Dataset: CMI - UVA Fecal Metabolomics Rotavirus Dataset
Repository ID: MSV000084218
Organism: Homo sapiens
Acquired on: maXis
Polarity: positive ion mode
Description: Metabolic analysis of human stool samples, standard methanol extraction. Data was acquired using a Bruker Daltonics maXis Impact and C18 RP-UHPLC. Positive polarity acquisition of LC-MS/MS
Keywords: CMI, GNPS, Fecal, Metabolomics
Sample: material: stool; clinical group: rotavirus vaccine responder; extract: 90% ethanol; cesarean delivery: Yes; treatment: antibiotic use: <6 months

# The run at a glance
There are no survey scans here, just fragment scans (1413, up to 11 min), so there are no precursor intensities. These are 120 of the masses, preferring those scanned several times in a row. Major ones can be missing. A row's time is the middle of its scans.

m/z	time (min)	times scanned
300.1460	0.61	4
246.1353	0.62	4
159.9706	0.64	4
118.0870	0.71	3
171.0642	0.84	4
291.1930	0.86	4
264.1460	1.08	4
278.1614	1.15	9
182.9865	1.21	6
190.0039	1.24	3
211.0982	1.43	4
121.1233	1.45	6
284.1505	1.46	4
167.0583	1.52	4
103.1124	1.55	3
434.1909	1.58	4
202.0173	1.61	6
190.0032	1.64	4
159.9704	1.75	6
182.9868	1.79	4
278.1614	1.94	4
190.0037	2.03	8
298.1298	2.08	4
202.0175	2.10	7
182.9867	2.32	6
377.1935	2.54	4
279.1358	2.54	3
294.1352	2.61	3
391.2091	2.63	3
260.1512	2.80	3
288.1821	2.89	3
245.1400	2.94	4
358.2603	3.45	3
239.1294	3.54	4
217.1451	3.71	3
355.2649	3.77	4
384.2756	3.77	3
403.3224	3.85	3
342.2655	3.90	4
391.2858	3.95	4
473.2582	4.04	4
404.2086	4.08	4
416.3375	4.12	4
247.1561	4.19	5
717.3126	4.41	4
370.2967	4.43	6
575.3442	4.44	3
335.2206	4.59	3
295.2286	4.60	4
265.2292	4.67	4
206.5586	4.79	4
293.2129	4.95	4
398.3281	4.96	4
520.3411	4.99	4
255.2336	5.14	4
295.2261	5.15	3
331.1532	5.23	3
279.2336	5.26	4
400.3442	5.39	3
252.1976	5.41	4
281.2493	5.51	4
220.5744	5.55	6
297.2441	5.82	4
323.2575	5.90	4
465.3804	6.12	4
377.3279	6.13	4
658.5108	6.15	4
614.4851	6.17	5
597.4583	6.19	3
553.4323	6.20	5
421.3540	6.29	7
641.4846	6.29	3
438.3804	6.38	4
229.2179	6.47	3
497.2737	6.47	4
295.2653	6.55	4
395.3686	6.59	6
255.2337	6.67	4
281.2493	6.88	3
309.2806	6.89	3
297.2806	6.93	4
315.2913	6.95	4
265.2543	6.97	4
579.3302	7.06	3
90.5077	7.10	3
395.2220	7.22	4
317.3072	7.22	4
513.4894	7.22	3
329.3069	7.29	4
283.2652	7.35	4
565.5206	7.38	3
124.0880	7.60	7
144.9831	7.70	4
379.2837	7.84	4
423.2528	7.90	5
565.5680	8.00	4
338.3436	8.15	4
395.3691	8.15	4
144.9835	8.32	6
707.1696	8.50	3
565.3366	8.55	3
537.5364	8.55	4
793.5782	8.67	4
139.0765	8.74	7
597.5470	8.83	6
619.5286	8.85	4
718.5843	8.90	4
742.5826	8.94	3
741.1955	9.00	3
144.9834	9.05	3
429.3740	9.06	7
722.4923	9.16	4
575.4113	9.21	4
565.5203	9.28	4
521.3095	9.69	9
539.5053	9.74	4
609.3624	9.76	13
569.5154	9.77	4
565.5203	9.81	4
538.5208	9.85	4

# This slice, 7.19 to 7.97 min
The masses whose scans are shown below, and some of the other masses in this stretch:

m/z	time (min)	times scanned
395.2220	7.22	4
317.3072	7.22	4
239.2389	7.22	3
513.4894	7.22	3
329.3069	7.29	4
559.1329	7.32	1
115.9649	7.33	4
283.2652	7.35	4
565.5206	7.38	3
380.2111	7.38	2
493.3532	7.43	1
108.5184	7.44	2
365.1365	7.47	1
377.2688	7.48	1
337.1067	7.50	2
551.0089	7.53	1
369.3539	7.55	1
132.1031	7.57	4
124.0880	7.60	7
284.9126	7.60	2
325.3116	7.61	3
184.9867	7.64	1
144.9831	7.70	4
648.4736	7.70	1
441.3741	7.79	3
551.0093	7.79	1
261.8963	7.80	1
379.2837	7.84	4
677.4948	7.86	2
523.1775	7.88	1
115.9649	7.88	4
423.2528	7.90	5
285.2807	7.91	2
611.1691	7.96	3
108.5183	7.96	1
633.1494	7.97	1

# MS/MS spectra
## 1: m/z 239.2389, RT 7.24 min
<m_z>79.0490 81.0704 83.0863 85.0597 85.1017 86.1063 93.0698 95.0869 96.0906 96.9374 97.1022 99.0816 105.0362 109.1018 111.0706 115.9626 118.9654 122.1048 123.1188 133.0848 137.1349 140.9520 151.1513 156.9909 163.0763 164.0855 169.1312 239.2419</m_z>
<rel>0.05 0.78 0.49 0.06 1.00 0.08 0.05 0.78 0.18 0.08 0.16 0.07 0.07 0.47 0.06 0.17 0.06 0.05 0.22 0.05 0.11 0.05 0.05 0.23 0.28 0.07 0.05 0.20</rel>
Ion formula probably C16H31O+. Possibly formed in the source.
Fragment ions:
- 81.0704 C6H9+ (C10H22O lost)
- 83.0863 C6H11+ (C10H20O lost)
- 85.1017 C6H13+ (C10H18O lost)
- 93.0698 C7H9+
- 95.0869 C7H11+ (C9H20O lost)
- 97.1022 C7H13+ (C9H18O lost)
- 99.0816 C6H11O+ (C10H20 lost)
- 109.1018 C8H13+ (C8H18O lost)
- 123.1188 C9H15+ (C7H16O lost)

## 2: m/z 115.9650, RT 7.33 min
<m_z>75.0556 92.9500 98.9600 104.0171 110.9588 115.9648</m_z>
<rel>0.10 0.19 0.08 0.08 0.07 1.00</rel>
Likely inorganic or metal-containing ion. A better scan would help confirm this.

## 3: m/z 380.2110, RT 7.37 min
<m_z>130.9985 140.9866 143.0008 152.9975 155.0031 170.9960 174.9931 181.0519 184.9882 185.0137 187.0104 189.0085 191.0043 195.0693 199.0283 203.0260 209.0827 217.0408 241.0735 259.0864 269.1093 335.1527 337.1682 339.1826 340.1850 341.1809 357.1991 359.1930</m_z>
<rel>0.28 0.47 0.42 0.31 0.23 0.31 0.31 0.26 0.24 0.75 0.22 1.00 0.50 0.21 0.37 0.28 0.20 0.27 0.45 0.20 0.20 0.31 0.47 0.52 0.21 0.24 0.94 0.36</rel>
Likely metal adduct ion.

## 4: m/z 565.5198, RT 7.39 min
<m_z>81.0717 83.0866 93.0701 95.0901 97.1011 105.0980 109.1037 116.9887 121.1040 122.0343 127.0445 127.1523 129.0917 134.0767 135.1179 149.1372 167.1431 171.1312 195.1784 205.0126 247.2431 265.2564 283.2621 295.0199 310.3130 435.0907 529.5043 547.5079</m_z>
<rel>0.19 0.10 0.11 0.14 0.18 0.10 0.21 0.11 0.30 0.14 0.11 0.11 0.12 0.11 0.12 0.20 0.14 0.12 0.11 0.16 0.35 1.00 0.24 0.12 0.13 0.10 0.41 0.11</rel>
Ion formula probably C36H69O4+. Class: Fatty Acyls.
Fragment ions:
- 81.0717 C6H9+
- 83.0866 C6H11+
- 93.0701 C7H9+
- 97.1011 C7H13+
- 129.0917 C7H13O2+
- 135.1179 C10H15+
- 167.1431 C11H19O+
- 247.2431 C18H31+
- 265.2564 C18H33O+
- 529.5043 C36H65O2+ (2 H2O lost)

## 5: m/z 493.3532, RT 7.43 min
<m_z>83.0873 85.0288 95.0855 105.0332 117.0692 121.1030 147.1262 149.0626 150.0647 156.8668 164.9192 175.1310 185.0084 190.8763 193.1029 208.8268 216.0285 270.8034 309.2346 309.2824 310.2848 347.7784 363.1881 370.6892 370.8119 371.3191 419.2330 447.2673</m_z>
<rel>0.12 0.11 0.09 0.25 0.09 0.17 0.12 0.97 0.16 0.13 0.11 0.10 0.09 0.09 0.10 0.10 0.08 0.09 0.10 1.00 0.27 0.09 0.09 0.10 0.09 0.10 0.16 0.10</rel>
Low-mass fragments fit 147.1262 C5H15N4O+, 121.1030 C9H13+, 85.0288 C4H5O2+, 83.0873 C6H11+. No confident formula. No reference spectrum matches.

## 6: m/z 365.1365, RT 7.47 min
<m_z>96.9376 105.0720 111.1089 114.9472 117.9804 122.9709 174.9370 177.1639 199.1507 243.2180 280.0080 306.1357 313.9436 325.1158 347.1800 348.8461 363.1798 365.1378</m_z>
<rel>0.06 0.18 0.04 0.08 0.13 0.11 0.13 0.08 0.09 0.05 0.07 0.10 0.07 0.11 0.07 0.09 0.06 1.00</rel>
Ion formula probably C20H22NaO5+. A better scan would help confirm this.

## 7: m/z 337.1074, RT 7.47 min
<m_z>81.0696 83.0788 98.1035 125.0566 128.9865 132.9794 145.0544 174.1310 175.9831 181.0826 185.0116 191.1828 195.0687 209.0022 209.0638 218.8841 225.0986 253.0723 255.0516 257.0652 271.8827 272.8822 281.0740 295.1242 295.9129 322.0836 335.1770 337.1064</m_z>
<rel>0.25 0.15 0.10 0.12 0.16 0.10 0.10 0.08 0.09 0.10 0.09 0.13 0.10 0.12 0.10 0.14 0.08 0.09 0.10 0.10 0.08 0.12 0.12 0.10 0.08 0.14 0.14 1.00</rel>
Ion formula probably C18H18NaO5+. A better scan would help confirm this.

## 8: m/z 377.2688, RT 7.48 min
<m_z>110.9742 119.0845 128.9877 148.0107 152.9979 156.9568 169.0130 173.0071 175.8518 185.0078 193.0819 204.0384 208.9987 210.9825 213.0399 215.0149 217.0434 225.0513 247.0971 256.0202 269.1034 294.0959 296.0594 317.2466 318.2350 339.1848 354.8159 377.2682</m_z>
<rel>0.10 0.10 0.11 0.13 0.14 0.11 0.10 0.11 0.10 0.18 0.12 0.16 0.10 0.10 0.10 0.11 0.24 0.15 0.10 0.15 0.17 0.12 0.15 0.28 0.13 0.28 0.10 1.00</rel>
Losses from the precursor: C2H4O2 to 317.2466. No confident formula. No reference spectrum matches.

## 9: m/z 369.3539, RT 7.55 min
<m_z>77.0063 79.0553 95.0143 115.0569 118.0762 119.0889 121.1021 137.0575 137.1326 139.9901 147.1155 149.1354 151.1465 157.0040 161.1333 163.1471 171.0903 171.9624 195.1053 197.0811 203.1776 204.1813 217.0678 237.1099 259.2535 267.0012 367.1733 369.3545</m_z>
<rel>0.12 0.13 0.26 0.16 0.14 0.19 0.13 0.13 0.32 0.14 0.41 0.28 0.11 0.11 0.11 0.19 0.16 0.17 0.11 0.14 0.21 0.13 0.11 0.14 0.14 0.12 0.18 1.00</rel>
Ion formula probably C27H45+. A better scan would help confirm this. Much of the strong signal is not assigned to this ion.

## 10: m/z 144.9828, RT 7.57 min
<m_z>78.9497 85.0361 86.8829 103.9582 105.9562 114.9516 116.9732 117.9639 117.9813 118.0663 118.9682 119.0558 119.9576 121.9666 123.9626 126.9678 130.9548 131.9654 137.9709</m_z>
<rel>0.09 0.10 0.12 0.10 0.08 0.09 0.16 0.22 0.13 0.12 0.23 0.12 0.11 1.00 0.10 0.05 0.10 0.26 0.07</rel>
Likely inorganic or metal-containing ion. A better scan would help confirm this.

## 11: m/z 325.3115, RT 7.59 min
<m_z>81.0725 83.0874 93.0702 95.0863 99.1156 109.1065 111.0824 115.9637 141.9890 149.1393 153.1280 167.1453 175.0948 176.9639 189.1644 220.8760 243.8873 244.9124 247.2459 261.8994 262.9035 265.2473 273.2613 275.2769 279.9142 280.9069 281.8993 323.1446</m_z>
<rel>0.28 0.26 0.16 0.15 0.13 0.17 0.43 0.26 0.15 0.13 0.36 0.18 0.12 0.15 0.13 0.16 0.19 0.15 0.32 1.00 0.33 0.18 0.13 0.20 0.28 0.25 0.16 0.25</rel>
Low-mass fragments fit 167.1453 C11H19O+, 111.0824 C7H11O+, 95.0863 C7H11+, 93.0702 C7H9+, 83.0874 C6H11+. No confident formula. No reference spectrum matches.

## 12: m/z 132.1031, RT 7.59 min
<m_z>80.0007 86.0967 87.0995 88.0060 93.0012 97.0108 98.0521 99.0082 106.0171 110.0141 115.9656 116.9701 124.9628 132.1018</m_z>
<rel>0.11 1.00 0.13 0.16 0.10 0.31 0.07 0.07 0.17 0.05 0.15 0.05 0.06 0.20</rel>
Ion formula C6H14NO2+; adduct and structure open. A better scan would help confirm this.

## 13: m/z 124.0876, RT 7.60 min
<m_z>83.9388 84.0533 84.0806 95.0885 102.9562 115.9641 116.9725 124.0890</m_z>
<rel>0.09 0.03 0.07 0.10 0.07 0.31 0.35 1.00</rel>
Ion formula probably C6H10N3+. A better scan would help confirm this.

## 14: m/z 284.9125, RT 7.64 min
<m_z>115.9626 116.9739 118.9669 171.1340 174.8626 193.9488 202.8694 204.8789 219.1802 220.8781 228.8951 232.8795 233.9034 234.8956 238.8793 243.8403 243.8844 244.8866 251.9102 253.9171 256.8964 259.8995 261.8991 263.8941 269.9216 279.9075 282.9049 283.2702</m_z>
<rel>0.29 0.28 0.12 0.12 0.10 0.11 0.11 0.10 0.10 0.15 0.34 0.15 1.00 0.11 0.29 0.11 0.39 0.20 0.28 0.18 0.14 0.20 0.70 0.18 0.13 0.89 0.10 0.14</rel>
Likely inorganic or metal-containing ion. A better scan would help confirm this.

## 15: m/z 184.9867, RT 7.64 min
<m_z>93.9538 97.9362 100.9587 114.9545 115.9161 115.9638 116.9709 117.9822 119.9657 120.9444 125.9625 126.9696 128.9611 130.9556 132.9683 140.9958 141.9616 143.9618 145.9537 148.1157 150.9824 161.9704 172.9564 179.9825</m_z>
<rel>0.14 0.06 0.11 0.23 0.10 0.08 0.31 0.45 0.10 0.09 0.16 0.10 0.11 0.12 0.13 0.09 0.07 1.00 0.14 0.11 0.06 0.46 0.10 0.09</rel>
Likely inorganic or metal-containing ion. A better scan would help confirm this.

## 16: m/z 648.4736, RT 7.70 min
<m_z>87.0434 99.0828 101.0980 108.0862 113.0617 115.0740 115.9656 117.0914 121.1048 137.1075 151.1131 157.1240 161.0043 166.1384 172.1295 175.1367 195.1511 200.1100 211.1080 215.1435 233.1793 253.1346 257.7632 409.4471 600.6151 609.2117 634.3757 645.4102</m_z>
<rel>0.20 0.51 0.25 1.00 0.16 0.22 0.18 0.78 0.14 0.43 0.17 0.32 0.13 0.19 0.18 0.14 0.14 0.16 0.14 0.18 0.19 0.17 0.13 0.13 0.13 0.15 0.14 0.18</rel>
Low-mass fragments fit 113.0617 C6H9O2+, 101.0980 C6H13O+, 87.0434 C4H7O2+. No confident formula. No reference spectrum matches.

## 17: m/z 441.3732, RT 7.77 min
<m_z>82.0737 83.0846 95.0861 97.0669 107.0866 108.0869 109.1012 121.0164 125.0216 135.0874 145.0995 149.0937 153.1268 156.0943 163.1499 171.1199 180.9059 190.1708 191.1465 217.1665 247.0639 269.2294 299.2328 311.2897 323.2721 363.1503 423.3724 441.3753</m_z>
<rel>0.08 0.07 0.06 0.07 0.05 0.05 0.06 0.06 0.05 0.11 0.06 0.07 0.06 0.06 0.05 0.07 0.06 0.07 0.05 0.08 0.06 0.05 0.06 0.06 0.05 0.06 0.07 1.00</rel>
Ion formula C30H49O2+; adduct and structure open. A better scan would help confirm this.

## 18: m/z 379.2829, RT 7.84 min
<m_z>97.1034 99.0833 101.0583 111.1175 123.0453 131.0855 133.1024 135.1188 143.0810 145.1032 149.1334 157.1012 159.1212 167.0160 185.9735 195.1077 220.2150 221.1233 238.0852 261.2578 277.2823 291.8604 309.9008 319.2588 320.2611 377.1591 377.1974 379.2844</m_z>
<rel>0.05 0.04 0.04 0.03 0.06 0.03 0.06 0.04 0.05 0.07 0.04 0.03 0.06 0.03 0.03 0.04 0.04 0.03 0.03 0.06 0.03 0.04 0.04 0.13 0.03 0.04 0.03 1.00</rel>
Ion formula C21H40NaO4+; adduct and structure open. This ion alone may not settle the call.

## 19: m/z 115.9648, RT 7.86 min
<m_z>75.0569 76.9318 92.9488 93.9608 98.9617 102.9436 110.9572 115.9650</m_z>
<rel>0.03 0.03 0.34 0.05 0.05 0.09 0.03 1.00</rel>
Likely inorganic or metal-containing ion.

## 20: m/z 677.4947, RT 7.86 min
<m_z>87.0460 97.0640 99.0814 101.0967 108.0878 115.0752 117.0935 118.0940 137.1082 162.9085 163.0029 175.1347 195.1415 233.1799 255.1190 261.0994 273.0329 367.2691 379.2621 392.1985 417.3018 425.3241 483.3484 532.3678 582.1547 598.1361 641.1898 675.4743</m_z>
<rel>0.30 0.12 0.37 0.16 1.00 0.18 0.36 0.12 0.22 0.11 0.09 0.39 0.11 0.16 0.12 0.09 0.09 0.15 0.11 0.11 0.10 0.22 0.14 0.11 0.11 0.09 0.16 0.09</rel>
Low-mass fragments fit 137.1082 C8H13N2+, 87.0460 C4H7O2+. No confident formula. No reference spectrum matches.

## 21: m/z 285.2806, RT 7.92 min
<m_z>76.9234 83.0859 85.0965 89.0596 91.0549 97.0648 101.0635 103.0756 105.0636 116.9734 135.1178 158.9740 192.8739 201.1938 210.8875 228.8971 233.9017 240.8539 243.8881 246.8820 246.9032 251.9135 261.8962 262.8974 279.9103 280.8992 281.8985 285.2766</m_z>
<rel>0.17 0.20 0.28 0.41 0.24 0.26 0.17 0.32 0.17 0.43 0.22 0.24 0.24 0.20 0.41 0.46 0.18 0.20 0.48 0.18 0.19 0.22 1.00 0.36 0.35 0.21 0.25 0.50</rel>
Low-mass fragments fit 89.0596 C4H9O2+, 83.0859 C6H11+. Commonly read as 89.0596 (polyethylene glycol unit), though other structures fit. No confident formula. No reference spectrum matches.

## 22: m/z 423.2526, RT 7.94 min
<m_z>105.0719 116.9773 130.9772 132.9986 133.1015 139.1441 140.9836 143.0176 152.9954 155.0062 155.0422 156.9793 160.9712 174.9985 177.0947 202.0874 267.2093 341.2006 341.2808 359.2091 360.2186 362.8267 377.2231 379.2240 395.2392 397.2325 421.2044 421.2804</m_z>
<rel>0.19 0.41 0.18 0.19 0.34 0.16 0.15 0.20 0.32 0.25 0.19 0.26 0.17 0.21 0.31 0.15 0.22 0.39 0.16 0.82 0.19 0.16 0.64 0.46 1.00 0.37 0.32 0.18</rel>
Low-mass fragments fit 105.0719 C8H9+. No confident formula. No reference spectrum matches.

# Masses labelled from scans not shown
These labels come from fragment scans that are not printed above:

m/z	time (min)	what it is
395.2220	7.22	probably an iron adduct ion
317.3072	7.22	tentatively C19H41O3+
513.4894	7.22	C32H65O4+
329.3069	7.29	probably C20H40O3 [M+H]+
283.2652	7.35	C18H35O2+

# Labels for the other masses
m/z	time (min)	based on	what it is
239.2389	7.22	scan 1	tentatively C16H31O+
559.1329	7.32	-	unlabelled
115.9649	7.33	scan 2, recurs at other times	probably an inorganic or metal-containing ion (perhaps background, or a peak's tail)
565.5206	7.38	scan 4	tentatively C36H69O4+
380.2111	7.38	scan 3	probably a metal adduct ion
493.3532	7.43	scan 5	unlabelled
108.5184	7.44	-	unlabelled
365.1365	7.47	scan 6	tentatively C20H22NaO5+
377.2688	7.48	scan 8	unlabelled
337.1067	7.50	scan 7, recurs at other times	tentatively C18H18NaO5+ (perhaps background, or a peak's tail)
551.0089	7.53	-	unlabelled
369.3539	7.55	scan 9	tentatively C27H45+ (the spectrum may be mixed)
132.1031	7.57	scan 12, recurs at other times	probably C6H14NO2+ (perhaps background, or a peak's tail)
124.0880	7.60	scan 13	tentatively C6H10N3+
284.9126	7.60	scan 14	probably an inorganic or metal-containing ion
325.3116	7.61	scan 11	unlabelled
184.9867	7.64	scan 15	probably an inorganic or metal-containing ion
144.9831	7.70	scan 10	probably an inorganic or metal-containing ion
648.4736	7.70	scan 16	unlabelled
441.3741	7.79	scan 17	probably C30H49O2+
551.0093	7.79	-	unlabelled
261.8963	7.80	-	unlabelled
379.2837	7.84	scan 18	probably C21H40NaO4+
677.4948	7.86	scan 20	unlabelled
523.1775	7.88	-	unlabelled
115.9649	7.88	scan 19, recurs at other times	probably an inorganic or metal-containing ion (perhaps background, or a peak's tail)
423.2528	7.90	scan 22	unlabelled
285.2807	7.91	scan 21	unlabelled
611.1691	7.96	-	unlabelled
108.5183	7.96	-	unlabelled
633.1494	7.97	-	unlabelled